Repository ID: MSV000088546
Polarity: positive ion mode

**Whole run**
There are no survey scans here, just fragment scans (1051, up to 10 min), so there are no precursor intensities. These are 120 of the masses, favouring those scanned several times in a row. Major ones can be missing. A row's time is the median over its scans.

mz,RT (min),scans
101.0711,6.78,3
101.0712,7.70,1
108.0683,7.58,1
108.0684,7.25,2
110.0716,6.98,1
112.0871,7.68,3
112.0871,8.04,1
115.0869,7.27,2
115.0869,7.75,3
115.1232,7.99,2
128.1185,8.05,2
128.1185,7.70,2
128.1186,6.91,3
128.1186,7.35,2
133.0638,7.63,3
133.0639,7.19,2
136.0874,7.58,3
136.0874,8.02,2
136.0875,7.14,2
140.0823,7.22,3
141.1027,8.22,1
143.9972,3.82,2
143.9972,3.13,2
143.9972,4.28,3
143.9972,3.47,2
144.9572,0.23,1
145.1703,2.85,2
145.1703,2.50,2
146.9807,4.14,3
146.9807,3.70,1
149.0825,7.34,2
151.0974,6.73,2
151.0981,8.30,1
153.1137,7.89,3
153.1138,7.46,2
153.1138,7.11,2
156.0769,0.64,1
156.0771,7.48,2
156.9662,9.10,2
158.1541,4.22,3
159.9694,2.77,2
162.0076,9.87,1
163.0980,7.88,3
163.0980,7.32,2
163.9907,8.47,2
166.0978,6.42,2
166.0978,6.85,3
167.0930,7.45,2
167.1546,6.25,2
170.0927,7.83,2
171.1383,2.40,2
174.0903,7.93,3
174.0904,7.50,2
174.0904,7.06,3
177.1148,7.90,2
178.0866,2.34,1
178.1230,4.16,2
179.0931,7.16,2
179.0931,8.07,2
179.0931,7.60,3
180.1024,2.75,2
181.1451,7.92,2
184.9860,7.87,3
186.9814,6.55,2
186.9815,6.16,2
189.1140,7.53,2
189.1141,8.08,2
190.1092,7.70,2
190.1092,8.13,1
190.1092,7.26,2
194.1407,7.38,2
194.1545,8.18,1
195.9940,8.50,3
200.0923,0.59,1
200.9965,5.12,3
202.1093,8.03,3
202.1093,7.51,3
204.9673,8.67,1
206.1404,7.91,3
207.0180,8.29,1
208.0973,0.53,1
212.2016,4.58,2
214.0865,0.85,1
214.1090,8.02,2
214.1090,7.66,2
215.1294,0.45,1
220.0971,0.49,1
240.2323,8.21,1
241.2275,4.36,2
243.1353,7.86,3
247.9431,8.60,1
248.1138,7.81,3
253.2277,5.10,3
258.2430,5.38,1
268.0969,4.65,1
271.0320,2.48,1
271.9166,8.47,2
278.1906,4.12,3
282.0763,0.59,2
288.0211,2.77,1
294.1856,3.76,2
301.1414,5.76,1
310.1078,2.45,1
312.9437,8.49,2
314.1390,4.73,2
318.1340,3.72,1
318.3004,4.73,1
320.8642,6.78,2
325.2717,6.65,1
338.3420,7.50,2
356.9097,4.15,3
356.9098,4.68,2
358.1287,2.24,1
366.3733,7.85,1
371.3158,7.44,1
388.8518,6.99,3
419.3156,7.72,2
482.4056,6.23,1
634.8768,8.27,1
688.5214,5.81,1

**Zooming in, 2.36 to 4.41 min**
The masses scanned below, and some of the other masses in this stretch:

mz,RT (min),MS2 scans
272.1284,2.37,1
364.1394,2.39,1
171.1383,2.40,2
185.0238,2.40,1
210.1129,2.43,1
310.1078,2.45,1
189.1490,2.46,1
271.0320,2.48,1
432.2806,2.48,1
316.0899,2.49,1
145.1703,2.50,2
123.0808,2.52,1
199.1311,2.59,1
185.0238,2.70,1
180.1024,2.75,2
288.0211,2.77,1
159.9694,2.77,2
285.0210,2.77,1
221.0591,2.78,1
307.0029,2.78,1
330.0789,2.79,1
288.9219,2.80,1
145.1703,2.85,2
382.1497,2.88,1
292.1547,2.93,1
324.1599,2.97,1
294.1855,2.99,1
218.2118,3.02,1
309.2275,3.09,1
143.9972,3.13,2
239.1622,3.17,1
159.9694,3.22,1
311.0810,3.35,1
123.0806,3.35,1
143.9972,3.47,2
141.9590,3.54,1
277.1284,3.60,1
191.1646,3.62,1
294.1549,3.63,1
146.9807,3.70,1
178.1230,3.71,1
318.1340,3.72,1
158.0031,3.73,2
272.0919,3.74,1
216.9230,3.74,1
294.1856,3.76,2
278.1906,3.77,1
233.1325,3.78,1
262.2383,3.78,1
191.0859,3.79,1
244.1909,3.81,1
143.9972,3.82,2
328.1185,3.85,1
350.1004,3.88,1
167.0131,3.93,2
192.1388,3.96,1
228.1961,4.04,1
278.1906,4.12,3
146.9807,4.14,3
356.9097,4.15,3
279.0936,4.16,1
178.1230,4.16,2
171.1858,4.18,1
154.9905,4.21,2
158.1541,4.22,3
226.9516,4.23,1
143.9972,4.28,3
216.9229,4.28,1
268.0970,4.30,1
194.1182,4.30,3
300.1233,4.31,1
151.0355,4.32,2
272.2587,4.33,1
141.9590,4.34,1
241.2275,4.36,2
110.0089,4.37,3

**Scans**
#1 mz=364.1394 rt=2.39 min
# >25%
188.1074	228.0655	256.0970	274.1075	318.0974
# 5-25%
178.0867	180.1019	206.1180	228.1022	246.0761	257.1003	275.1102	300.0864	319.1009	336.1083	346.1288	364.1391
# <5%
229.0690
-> C18H22NO7+; most likely C18H21NO7 as [M+H]+. No structure assigned. (p = 0.94)

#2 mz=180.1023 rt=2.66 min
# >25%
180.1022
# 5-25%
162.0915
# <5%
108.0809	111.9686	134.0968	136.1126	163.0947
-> Composition C10H14NO2+; not identified further. (p = 1.00)

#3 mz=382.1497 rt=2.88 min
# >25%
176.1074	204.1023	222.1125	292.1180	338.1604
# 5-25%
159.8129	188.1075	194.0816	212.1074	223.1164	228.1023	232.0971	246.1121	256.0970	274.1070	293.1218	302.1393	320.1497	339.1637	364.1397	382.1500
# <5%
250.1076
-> Composition C18H24NO8+; not identified further. (p = 0.92)

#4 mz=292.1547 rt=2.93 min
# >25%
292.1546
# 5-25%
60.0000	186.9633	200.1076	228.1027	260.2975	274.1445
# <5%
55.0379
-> Best ion formula, uncertain: C16H22NO4+. (p = 0.89).
Possible structures for C16H21NO4 [M+H]+ (probability): COC1OC(OC)C2C(c3c(C)cc(C)cc3C)=NOC12 0.20; CCOC(=O)CC1=C(O)c2ccc(C)cc2N(CC)C1O 0.03; something else 0.77

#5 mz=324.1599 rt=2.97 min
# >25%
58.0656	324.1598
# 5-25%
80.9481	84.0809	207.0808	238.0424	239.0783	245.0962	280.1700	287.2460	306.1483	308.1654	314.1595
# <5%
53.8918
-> C20H22NO3+; most likely C20H21NO3 as [M+H]+. No structure assigned. (p = 0.76).
Possible structures for C20H21NO3 [M+H]+ (probability): CN(C)CCC=C1c2ccccc2COc2ccc(C(=O)O)cc21 0.40; something else 0.60

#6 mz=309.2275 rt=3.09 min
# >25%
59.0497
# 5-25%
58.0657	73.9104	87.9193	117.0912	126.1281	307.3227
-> C15H33O6+; most likely C15H32O6 as [M+H]+. No structure assigned. (p = 0.96).
Possible structures for C15H32O6 [M+H]+ (probability): PPG (5), CC(O)COC(C)COC(C)COC(C)COC(C)CO 0.28; CC(O)COCC(C)OC(C)COCC(C)OC(C)CO 0.08; CC(O)COC(C)COCC(C)OCC(C)OCC(C)O 0.04; OCCCOCCCOCCCOCCCOCCCO 0.03; something else 0.57

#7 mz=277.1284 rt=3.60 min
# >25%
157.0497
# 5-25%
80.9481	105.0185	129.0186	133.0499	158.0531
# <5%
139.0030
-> Triethyl citrate, C12H20O7, [M+H]+, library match (level 2). SMILES CCOC(=O)CC(O)(CC(=O)OCC)C(=O)OCC

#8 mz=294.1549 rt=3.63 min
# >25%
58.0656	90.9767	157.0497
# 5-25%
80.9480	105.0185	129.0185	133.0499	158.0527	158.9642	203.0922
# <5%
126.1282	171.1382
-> Appears at about the same time as scan 7, and together they fit one molecule, C12H20O7, as [M+H]+ there and [M+NH4]+ here. The ion is then C12H24NO7+.

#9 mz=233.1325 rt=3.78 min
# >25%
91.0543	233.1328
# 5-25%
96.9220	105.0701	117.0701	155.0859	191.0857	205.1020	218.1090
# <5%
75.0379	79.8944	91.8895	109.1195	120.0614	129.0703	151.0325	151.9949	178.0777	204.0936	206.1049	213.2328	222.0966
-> Composition C18H17+; not identified further. (p = 1.00)

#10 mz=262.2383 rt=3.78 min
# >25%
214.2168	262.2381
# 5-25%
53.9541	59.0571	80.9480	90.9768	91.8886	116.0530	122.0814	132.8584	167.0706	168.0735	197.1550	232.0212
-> Best ion formula, uncertain: C14H32NO3+.

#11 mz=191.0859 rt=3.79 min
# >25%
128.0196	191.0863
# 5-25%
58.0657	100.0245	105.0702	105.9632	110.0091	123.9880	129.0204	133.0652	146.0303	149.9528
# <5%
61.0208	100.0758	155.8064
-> Best ion formula, uncertain: C15H11+. May be an in-source fragment. Some main peaks are unassigned, so the spectrum may be mixed.

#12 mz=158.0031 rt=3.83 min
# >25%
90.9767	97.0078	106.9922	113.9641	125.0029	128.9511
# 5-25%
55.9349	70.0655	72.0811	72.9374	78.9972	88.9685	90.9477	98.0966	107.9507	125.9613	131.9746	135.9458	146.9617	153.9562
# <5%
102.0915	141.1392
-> Likely inorganic or metal-containing ion. A better scan would help confirm this. (p = 0.78)

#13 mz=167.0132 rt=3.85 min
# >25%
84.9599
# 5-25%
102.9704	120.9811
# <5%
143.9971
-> Likely inorganic or metal-containing ion. (p = 0.80)

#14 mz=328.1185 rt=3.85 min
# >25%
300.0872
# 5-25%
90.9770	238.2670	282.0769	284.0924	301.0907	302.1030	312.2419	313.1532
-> C18H18NO5+; most likely C18H17NO5 as [M+H]+. No structure assigned. (p = 0.91)

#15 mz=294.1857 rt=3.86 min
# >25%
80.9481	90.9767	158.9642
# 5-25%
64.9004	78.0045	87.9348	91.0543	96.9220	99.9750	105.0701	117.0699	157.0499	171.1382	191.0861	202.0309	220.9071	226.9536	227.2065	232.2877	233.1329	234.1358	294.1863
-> Composition C20H24NO+; not identified further. Some main peaks are unassigned, so the spectrum may be mixed.

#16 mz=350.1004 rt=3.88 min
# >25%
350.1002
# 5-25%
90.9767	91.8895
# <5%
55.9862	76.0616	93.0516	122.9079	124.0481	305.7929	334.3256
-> Comes out with scan 14, and the two masses fit one molecule, C18H17NO5, as [M+H]+ there and [M+Na]+ here. The ion is then C18H17NNaO5+.

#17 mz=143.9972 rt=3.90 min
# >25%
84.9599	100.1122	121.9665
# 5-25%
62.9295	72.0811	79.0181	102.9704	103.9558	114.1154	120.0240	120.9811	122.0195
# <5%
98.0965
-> Low-mass fragments fit 79.0181 C5H3O+. No confident formula. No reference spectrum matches.

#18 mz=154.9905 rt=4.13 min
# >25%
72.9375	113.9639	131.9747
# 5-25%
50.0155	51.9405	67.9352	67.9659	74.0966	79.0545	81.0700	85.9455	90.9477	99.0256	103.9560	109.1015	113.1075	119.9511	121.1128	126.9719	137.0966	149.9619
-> Likely inorganic or metal-containing ion. (p = 0.80)

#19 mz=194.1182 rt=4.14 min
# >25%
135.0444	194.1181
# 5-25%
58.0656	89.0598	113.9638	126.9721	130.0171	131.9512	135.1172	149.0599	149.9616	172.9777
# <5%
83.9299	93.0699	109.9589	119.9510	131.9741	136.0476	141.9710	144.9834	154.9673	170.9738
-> Neutral losses: C2H7N to 149.0599, C3H9N to 135.0444. Best ion formula, uncertain: C11H16NO2+. (p = 0.66).
Possible structures for C11H16NO2 [M]+ (probability): (3-carboxyphenyl)methyl-trimethylazanium, C[N+](C)(C)Cc1cccc(C(=O)O)c1 0.47; (4-carboxyphenyl)methyl-trimethylazanium, C[N+](C)(C)Cc1ccc(C(=O)O)cc1 0.05; something else 0.48

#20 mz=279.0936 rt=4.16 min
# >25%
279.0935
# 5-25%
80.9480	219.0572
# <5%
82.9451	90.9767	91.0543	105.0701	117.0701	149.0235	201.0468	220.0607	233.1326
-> Neutral losses: C6H6 to 201.0468. Best ion formula, uncertain: C18H16OP+.

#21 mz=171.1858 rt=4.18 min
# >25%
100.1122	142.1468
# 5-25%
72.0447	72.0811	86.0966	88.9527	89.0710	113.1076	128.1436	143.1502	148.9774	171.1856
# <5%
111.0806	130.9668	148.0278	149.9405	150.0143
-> C10H23N2+; most likely C10H22N2 as [M+H]+. No structure assigned. (p = 0.88).
Possible structures for C10H22N2 [M+H]+ (probability): N,N,N',N'-tetraethylethene-1,2-diamine, CCN(C=CN(CC)CC)CC 0.17; something else 0.83

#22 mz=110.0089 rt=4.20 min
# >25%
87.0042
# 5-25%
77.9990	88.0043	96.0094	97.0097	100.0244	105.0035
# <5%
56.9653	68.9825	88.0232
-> Likely magnesium adduct ion: MgC3H4NO2+. (p = 0.94)

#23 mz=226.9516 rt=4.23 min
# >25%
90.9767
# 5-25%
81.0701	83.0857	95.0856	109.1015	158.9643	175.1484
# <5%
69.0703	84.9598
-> Likely salt cluster ion. (p = 0.97)

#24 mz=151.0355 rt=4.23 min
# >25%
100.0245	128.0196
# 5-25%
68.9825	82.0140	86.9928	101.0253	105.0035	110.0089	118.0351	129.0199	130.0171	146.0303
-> Likely magnesium adduct ion: MgC5H7N2O2+. (p = 0.79)

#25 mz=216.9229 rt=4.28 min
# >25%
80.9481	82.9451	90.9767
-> Likely salt cluster ion: C2O2ClF3Na3+. (p = 0.97)

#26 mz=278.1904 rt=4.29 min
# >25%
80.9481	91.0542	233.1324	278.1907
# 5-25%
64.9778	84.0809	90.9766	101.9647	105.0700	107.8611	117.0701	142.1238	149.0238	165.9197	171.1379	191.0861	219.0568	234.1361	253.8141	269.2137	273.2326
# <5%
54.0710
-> Neutral losses: C2H7N to 233.1324. Composition C20H24N+; not identified further.

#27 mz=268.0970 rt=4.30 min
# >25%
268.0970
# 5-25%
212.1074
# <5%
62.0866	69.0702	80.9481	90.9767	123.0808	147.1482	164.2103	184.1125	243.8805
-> [M+H-H2O]+ of C16H15NO4; best candidate, uncertain: Coumarin 343, O=C(O)c1cc2cc3c4c(c2oc1=O)CCCN4CCC3. (p = 0.51).
Possible structures for C16H15NO4 [M+H-H2O]+ (probability): Coumarin 343, O=C(O)c1cc2cc3c4c(c2oc1=O)CCCN4CCC3 0.51; something else 0.49

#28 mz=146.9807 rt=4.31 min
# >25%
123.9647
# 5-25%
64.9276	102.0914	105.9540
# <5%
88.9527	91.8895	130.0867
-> Likely inorganic or metal-containing ion. (p = 0.80)

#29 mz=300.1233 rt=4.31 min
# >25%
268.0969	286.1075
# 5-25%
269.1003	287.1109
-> C17H18NO4+; most likely C17H17NO4 as [M+H]+. No structure assigned. (p = 0.97).
Possible structures for C17H17NO4 [M+H]+ (probability): COC(=O)c1cc2cc3c4c(c2oc1=O)CCCN4CCC3 (in silico) 0.20; something else 0.80

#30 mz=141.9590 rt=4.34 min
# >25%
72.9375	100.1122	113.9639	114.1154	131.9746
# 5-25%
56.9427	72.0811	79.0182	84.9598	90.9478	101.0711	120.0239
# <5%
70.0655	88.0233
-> Likely inorganic or metal-containing ion. (p = 0.80)

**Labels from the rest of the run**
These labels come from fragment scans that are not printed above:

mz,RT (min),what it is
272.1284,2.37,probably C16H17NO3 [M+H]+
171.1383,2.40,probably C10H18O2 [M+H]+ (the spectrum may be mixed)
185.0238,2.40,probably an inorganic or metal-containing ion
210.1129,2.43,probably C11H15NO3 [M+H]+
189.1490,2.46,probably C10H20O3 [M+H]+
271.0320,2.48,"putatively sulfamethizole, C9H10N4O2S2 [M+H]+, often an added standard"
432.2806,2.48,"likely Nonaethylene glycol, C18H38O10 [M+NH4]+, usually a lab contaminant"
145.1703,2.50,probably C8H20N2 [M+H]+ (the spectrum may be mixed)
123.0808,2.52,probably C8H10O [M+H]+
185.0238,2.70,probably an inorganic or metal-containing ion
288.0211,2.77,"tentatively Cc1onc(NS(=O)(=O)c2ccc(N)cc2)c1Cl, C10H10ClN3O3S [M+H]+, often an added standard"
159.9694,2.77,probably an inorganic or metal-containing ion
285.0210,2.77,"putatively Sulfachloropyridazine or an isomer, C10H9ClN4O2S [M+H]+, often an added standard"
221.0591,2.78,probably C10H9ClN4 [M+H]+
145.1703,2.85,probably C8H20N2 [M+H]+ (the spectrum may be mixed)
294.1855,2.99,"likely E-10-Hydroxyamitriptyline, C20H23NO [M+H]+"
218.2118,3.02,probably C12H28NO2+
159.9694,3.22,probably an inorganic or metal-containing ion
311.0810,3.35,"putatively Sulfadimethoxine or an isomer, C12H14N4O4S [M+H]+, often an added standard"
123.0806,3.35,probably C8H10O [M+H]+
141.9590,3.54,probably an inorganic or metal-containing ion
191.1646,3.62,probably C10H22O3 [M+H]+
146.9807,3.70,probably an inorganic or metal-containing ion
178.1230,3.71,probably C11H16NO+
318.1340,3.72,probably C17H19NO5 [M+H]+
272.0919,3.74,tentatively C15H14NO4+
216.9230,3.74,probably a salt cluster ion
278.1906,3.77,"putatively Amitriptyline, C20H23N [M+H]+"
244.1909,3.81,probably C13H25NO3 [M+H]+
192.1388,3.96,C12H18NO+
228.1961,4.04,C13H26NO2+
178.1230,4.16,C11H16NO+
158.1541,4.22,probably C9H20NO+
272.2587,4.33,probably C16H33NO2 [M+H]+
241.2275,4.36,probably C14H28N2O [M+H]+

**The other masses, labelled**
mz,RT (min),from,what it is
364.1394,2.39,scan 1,probably C18H21NO7 [M+H]+
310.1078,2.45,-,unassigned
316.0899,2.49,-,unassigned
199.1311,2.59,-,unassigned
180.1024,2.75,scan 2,C10H14NO2+
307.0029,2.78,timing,"probably [M+Na]+ of the molecule that gives 285.0210 (putatively Sulfachloropyridazine or an isomer), often an added standard"
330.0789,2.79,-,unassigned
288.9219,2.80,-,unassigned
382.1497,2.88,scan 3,C18H24NO8+
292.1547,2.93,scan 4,tentatively C16H22NO4+
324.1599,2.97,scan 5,probably C20H21NO3 [M+H]+
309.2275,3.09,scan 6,probably C15H32O6 [M+H]+
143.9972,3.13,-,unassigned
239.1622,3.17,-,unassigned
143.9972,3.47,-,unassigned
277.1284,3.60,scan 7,"putatively Triethyl citrate, C12H20O7 [M+H]+, usually a lab contaminant"
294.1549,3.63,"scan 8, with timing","probably [M+NH4]+ of the molecule that gives 277.1284 (putatively Triethyl citrate), usually a lab contaminant"
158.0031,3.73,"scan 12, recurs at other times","probably an inorganic or metal-containing ion (perhaps background, or a peak's tail)"
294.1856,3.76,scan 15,probably C20H24NO+ (the spectrum may be mixed)
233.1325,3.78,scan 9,C18H17+
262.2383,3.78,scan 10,tentatively C14H32NO3+
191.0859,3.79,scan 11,tentatively C15H11+ (the spectrum may be mixed)
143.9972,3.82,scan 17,unassigned
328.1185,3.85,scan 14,probably C18H17NO5 [M+H]+
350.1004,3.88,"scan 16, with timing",probably [M+Na]+ of the molecule that gives 328.1185 (C18H17NO5)
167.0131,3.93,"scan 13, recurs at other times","probably an inorganic or metal-containing ion (perhaps background, or a peak's tail)"
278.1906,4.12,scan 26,probably C20H24N+
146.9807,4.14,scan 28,probably an inorganic or metal-containing ion
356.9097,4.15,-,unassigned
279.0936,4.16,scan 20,tentatively C18H16OP+
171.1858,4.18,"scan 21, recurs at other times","probably C10H22N2 [M+H]+ (perhaps background, or a peak's tail)"
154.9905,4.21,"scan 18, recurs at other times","probably an inorganic or metal-containing ion (perhaps background, or a peak's tail)"
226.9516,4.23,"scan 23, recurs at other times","probably a salt cluster ion (perhaps background, or a peak's tail)"
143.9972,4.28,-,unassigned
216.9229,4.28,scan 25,probably a salt cluster ion
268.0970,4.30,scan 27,"tentatively Coumarin 343, C16H15NO4 [M+H-H2O]+, usually a lab contaminant"
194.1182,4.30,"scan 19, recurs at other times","tentatively C11H16NO2+ (perhaps background, or a peak's tail)"
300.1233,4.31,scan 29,probably C17H17NO4 [M+H]+
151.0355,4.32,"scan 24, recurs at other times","probably a magnesium adduct ion (perhaps background, or a peak's tail)"
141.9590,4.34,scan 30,probably an inorganic or metal-containing ion
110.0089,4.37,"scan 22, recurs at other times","probably a magnesium adduct ion (perhaps background, or a peak's tail)"

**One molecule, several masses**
- At 2.77 min, 2 masses probably come from one molecule, putatively Sulfachloropyridazine or an isomer (C10H9ClN4O2S), often an added standard: 285.0210 [M+H]+ and 307.0029 [M+Na]+.
- At 3.60 min, 2 masses probably come from one molecule, putatively Triethyl citrate (C12H20O7), usually a lab contaminant: 277.1284 [M+H]+ and 294.1549 [M+NH4]+.
- At 3.85 min, 2 masses probably come from one molecule, C18H17NO5: 328.1185 [M+H]+ and 350.1004 [M+Na]+.